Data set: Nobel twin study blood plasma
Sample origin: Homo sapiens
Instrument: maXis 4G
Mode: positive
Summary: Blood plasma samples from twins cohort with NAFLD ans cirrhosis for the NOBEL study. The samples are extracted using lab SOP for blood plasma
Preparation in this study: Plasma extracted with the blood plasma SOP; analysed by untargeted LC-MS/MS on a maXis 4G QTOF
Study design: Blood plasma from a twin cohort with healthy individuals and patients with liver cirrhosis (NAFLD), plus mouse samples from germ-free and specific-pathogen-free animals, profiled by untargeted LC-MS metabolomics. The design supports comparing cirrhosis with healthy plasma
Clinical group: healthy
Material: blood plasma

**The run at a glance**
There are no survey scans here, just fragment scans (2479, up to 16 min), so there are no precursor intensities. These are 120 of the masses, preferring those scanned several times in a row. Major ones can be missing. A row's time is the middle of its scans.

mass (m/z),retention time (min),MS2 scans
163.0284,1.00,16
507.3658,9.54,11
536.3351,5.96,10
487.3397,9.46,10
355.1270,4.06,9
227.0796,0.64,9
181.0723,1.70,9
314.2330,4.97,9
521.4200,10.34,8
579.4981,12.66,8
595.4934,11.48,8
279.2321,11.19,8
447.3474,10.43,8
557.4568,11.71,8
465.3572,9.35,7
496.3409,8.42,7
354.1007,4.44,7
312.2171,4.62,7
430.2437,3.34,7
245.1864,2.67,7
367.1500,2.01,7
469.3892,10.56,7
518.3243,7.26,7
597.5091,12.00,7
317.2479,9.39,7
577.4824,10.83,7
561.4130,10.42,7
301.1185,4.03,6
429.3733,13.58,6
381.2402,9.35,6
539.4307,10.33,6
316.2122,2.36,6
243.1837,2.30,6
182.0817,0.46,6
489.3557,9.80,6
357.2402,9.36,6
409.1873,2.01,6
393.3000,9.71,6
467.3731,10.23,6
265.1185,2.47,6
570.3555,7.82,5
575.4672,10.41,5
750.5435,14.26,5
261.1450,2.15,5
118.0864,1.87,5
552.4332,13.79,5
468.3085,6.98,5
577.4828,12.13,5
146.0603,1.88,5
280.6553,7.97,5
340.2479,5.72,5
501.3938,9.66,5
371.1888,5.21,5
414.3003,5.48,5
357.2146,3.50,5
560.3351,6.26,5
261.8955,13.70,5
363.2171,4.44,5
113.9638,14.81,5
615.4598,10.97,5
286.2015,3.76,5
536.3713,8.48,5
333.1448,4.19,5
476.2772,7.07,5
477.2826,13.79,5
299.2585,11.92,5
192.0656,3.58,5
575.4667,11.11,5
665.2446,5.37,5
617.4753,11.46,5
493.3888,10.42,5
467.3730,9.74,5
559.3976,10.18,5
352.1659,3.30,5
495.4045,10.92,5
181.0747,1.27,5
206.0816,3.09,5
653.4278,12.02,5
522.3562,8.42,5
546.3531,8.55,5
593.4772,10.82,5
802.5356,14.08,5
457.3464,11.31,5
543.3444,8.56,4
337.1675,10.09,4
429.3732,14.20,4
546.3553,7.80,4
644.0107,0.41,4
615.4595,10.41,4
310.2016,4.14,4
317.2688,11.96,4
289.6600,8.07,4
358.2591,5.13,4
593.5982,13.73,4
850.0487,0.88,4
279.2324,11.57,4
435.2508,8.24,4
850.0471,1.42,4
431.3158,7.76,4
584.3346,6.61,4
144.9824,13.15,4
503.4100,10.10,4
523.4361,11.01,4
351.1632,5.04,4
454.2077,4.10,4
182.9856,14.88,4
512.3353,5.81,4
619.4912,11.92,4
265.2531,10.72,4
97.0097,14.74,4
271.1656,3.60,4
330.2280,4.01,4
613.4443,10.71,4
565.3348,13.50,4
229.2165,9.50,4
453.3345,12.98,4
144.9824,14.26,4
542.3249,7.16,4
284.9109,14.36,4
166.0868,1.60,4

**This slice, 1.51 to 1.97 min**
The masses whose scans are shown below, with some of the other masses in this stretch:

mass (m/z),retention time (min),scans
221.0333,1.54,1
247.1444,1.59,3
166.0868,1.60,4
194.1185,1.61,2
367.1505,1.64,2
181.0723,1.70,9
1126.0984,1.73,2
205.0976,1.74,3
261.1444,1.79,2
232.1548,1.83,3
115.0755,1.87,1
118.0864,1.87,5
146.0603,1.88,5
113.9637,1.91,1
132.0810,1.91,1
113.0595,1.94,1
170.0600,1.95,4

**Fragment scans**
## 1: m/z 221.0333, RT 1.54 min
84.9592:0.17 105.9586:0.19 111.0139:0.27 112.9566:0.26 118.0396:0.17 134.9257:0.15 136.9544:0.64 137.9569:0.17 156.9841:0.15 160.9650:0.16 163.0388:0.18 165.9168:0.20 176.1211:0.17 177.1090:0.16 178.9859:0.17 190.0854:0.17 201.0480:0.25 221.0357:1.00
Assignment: Neutral losses: C3H6 to 178.9859. Fragments with one fitting formula: 118.0396 C6H4N3+. No formula scored well. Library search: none.

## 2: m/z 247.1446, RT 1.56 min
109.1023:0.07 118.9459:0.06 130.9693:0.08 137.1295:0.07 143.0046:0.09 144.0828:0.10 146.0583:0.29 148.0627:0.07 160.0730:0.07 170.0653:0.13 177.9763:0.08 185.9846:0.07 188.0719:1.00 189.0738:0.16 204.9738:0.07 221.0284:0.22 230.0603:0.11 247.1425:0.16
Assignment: The ion is C14H19N2O2+.

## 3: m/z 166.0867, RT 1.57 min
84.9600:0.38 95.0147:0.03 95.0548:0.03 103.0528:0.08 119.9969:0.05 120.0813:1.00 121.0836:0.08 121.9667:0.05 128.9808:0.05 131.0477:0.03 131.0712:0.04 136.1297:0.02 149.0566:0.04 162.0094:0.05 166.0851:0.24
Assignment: Likely Phenylalanine, NC(Cc1ccccc1)C(=O)O (C9H11NO2, [M+H]+). A better scan would help confirm this. (p = 0.80).
Ranked candidates for C9H11NO2 [M+H]+:
- Phenylalanine, NC(Cc1ccccc1)C(=O)O: 0.80
- other: 0.20
Peak assignments:
- m/z 120.0813 C8H10N+ phenylalanine immonium
- m/z 166.0851 precursor

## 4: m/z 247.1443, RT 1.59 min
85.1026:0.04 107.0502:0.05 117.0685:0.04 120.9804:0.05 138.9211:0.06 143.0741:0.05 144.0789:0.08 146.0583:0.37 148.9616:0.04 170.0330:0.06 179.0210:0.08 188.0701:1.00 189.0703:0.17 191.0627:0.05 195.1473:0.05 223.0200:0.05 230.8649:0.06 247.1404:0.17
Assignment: The ion is C14H19N2O2+. (p = 0.97). Class: Carboxylic acids and derivatives.
Peak assignments:
- m/z 107.0502 C7H7O+
- m/z 188.0701 C11H10NO2+ (C3H9N lost)

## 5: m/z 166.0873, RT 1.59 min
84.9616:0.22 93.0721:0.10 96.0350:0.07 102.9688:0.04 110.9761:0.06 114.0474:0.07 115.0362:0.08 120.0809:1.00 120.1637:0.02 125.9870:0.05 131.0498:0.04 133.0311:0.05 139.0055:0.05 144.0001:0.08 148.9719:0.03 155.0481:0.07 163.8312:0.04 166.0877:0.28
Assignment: The ion is C9H12NO2+. A better scan would help confirm this. (p = 0.97).
Ranked candidates:
- Cinnamic acid, O=C(O)C=Cc1ccccc1 as [M+NH4]+: 0.23
- Phenylalanine, NC(Cc1ccccc1)C(=O)O as [M+H]+: 0.10
- other: 0.67
Peak assignments:
- m/z 120.0809 C8H10N+ (CH2O2 lost)
- m/z 131.0498 C9H7O+ (H2O + NH3 lost)
- m/z 166.0877 precursor

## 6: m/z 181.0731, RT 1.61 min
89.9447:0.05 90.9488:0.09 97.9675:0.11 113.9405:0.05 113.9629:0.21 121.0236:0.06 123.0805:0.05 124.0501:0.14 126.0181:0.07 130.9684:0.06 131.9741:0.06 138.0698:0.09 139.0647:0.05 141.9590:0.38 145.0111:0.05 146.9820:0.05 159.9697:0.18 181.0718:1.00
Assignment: The ion is C7H9N4O2+. A better scan would help confirm this.

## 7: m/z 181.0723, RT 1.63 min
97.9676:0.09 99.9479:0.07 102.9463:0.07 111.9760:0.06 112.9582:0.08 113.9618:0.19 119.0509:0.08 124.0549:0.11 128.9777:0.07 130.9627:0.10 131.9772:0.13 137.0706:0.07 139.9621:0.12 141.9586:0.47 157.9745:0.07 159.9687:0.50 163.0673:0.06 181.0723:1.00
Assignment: Likely inorganic or metal-containing ion. (p = 0.80)

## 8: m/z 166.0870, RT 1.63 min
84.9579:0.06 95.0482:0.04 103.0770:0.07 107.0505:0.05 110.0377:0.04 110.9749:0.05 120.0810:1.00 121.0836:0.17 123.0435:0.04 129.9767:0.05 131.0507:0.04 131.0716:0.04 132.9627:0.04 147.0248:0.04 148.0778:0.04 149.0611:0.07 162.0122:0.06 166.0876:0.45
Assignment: The ion is C9H12NO2+. (p = 0.97).
Peak assignments:
- m/z 120.0810 C8H10N+ (CH2O2 lost)
- m/z 123.0435 C7H7O2+ (C2H5N lost)
- m/z 166.0876 precursor

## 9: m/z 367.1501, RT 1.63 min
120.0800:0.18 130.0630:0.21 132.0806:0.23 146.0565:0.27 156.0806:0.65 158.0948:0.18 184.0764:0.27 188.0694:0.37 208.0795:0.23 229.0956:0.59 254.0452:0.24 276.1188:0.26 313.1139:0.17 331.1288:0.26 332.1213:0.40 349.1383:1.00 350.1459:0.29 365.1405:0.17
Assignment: Ion C17H23N2O7+, likely [M+H]+ of C17H22N2O7; structure open. A better scan would help confirm this. (p = 0.77).
Ranked candidates for C17H22N2O7 [M+H]+:
- 1-beta-D-Glucopyranosyl-L-tryptophan, NC(Cc1cn(C2OC(CO)C(O)C(O)C2O)c2ccccc12)C(=O)O: 0.16
- O=C(O)C(Cc1c[nH]c2ccccc12)NCC(=O)C(O)C(O)C(O)CO: 0.09
- N-(1-Deoxy-1-fructosyl)tryptophan, O=C(O)C(Cc1c[nH]c2ccccc12)NCC1(O)OC(CO)C(O)C1O: 0.06
- O=C(O)C(Cc1c[nH]c2ccccc12)NC1(CO)OC(CO)C(O)C1O: 0.04
- O=C(O)C(Cc1c[nH]c2ccccc12)NC1OC(CO)C(O)C(O)C1O: 0.04
- other: 0.61
Peak assignments:
- m/z 120.0800 C8H10N+
- m/z 132.0806 C9H10N+
- m/z 156.0806 C11H10N+
- m/z 184.0764 C12H10NO+
- m/z 229.0956 C10H15NO5+•
- m/z 254.0452 C14H8NO4+
- m/z 331.1288 C17H19N2O5+ (2 H2O lost)
- m/z 349.1383 C17H21N2O6+ (H2O lost)
- m/z 350.1459 C17H22N2O6+•

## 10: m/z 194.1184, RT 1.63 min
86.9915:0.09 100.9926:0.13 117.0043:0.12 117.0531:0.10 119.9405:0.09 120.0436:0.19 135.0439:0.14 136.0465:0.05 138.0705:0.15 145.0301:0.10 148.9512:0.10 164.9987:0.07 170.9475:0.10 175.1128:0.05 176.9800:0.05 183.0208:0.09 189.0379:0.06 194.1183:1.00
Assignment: Ion formula probably C11H16NO2+. A better scan would help confirm this.

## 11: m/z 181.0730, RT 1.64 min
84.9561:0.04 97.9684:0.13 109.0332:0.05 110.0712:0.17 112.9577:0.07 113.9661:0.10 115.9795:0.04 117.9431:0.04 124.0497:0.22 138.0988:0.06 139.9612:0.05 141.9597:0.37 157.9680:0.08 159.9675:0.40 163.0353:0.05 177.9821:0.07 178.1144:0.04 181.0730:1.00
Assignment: The ion is C7H9N4O2+. A better scan would help confirm this.

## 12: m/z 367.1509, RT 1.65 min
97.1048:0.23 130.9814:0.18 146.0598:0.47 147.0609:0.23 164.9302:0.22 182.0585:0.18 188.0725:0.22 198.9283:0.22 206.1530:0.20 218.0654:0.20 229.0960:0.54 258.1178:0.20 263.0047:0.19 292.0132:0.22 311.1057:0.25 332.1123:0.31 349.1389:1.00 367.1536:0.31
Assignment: Ion formula probably C17H23N2O7+. A better scan would help confirm this. Much of the strong signal is not assigned to this ion.

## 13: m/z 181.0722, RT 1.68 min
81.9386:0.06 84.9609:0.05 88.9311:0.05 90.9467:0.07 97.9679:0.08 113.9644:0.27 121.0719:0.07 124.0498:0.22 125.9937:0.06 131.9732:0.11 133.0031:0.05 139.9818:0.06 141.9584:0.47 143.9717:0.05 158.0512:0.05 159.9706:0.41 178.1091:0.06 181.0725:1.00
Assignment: Likely inorganic or metal-containing ion. (p = 0.80)

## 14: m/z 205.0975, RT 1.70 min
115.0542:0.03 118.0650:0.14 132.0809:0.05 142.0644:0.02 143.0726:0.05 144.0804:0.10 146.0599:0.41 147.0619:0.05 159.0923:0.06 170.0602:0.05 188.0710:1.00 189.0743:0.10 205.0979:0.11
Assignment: Tryptophan, C11H12N2O2, [M+H]+, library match (level 2). SMILES OC(=O)C(N)Cc1c[nH]c2ccccc12 The isomer O=C(O)CNCc1c[nH]c2ccccc12 fits about as well. Class: Organoheterocyclic compounds / Indoles and derivatives.
Peak assignments:
- m/z 115.0542 C9H7+ (C2H6N2O2 lost)
- m/z 118.0650 C8H8N+ (C3H5NO2 lost)
- m/z 132.0809 C9H10N+ (C2H3NO2 lost)
- m/z 142.0644 C10H8N+ (CH5NO2 lost)
- m/z 144.0804 C10H10N+ (CH3NO2 lost)
- m/z 146.0599 C9H8NO+ (C2H5NO lost)
- m/z 159.0923 C10H11N2+ (CH2O2 lost)
- m/z 170.0602 C11H8NO+ (H2O + NH3 lost)
- m/z 188.0710 C11H10NO2+ (NH3 lost)
- m/z 205.0979 precursor

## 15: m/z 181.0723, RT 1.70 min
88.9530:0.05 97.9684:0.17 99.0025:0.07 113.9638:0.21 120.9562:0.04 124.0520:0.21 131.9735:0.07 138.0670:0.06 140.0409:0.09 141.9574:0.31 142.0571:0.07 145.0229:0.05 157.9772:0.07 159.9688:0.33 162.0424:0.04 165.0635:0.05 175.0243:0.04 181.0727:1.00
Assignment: Likely inorganic or metal-containing ion. (p = 0.80)

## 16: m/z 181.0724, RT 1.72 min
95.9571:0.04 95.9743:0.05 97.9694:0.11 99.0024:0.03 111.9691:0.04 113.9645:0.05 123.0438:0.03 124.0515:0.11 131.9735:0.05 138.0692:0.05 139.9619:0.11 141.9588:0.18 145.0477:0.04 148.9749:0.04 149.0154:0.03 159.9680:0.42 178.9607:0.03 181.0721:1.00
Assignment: The ion is C7H9N4O2+. A better scan would help confirm this.

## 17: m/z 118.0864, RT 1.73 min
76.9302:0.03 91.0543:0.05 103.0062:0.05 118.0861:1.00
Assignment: The ion is C5H12NO2+.

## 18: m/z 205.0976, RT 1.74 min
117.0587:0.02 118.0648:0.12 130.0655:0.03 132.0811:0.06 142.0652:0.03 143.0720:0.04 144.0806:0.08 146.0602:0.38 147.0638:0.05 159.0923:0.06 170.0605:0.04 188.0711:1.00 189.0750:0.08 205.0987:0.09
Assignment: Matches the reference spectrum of Tryptophan. Formula C11H12N2O2, ion [M+H]+, structure NC(Cc1c[nH]c2ccccc12)C(=O)O. The isomer O=C(O)CNCc1c[nH]c2ccccc12 fits about as well. (Organoheterocyclic compounds / Indoles and derivatives).
Peak assignments:
- m/z 118.0648 C8H8N+ (C3H5NO2 lost)
- m/z 130.0655 C9H8N+ (C2H5NO2 lost)
- m/z 132.0811 C9H10N+ (C2H3NO2 lost)
- m/z 142.0652 C10H8N+ (CH5NO2 lost)
- m/z 144.0806 C10H10N+ (CH3NO2 lost)
- m/z 146.0602 C9H8NO+ (C2H5NO lost)
- m/z 159.0923 C10H11N2+ (CH2O2 lost)
- m/z 170.0605 C11H8NO+ (H2O + NH3 lost)
- m/z 188.0711 C11H10NO2+ (NH3 lost)
- m/z 205.0987 precursor

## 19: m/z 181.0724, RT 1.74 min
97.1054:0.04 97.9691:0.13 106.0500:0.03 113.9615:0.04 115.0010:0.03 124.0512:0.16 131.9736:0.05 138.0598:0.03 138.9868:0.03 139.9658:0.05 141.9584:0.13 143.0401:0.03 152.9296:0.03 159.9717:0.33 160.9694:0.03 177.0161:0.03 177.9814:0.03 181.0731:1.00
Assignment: Likely inorganic or metal-containing ion. (p = 0.80)

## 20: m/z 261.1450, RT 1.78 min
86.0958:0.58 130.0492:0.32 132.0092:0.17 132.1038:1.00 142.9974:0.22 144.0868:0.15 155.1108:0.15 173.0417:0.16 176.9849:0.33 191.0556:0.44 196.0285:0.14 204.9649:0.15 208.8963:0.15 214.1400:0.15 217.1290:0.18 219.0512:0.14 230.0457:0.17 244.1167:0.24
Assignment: Fragments with one fitting formula: 130.0492 C5H8NO3+, 86.0958 C5H12N+. No formula scored well. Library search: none.

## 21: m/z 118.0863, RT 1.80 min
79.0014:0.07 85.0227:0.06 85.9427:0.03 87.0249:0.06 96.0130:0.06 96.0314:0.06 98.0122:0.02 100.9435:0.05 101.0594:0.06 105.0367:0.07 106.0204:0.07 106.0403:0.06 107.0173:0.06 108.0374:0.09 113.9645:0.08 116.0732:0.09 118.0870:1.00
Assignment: The ion is C5H12NO2+.

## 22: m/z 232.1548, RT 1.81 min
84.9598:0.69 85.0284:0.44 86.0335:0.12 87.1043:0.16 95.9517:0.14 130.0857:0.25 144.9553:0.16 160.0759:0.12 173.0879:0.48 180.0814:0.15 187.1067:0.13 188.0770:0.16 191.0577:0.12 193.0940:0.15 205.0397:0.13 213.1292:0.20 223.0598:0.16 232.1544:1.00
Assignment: The ion is C11H22NO4+. A better scan would help confirm this. Much of the strong signal is not assigned to this ion.

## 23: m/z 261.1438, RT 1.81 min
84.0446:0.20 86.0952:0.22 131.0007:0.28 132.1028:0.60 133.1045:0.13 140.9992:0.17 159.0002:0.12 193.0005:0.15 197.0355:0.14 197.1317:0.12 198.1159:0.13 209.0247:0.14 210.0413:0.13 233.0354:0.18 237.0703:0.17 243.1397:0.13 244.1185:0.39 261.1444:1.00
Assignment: Tentatively gamma-Glutamylleucine, CC(C)CC(NC(=O)CCC(N)C(=O)O)C(=O)O or a related isomer (C11H20N2O5, [M+H]+).

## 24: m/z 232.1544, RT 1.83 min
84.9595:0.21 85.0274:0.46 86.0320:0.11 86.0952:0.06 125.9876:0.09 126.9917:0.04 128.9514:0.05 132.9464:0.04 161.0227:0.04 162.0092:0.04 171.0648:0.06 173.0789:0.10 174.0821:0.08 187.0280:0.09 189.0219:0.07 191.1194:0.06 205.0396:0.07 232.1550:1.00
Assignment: Ion formula probably C11H22NO4+.

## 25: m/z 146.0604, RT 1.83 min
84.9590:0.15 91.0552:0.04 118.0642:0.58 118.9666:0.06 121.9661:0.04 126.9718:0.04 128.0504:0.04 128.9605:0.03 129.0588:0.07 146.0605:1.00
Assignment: The ion is C9H8NO+.

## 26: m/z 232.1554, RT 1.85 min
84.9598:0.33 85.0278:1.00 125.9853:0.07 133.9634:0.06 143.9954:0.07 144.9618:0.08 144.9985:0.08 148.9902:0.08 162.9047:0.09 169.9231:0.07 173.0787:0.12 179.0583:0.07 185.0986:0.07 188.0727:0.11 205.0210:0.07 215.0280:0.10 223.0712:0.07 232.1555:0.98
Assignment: The ion is C11H22NO4+. A better scan would help confirm this. (p = 0.97).
Peak assignments:
- m/z 85.0278 C4H5O2+
- m/z 232.1555 precursor

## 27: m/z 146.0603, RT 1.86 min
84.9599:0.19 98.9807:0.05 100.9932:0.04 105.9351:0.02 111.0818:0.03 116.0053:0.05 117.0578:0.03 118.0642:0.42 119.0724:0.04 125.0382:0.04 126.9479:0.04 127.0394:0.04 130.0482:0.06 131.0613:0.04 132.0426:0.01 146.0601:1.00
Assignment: The ion is C9H8NO+. A better scan would help confirm this.

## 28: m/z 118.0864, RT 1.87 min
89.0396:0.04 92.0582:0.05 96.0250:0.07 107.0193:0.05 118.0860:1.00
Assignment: The ion is C5H12NO2+.

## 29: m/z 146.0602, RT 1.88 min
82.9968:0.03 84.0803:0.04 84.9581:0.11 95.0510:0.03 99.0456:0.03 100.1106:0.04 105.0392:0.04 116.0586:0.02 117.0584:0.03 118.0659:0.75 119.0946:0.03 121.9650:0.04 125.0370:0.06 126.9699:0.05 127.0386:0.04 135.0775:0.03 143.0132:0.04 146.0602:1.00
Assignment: The ion is C9H8NO+. Possibly formed in the source. (p = 0.95).
Peak assignments:
- m/z 118.0659 C8H8N+ (CO lost)
- m/z 146.0602 precursor

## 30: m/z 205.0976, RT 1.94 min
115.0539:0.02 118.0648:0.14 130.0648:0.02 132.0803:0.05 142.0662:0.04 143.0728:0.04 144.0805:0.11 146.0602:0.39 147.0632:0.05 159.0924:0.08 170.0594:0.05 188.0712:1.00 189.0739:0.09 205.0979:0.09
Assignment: Putatively Tryptophan (C11H12N2O2, [M+H]+): NC(Cc1c[nH]c2ccccc12)C(=O)O Ambiguous: O=C(O)CNCc1c[nH]c2ccccc12 fits too. Class: Indoles and derivatives.
Peak assignments:
- m/z 115.0539 C9H7+ (C2H6N2O2 lost)
- m/z 118.0648 C8H8N+ (C3H5NO2 lost)
- m/z 130.0648 C9H8N+ (C2H5NO2 lost)
- m/z 132.0803 C9H10N+ (C2H3NO2 lost)
- m/z 142.0662 C10H8N+ (CH5NO2 lost)
- m/z 144.0805 C10H10N+ (CH3NO2 lost)
- m/z 146.0602 C9H8NO+ (C2H5NO lost)
- m/z 159.0924 C10H11N2+ (CH2O2 lost)
- m/z 170.0594 C11H8NO+ (H2O + NH3 lost)
- m/z 188.0712 C11H10NO2+ (NH3 lost)
- m/z 205.0979 precursor

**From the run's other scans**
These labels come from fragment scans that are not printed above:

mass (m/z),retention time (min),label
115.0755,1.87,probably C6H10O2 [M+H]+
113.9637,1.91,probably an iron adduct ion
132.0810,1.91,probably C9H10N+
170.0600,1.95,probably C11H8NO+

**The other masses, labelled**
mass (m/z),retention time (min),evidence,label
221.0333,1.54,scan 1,unlabelled
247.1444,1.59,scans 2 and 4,probably C14H19N2O2+
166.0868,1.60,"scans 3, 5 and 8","likely Phenylalanine, C9H11NO2 [M+H]+"
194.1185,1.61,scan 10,tentatively C11H16NO2+
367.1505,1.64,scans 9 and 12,probably C17H22N2O7 [M+H]+
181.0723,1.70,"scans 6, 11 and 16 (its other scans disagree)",probably C7H9N4O2+
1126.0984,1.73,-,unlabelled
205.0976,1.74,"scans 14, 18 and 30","putatively Tryptophan or an isomer, C11H12N2O2 [M+H]+"
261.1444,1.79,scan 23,"tentatively gamma-Glutamylleucine or an isomer, C11H20N2O5 [M+H]+"
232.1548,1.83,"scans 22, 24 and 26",probably C11H22NO4+ (the spectrum may be mixed)
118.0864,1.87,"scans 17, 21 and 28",probably C5H12NO2+
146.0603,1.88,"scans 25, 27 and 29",probably C9H8NO+
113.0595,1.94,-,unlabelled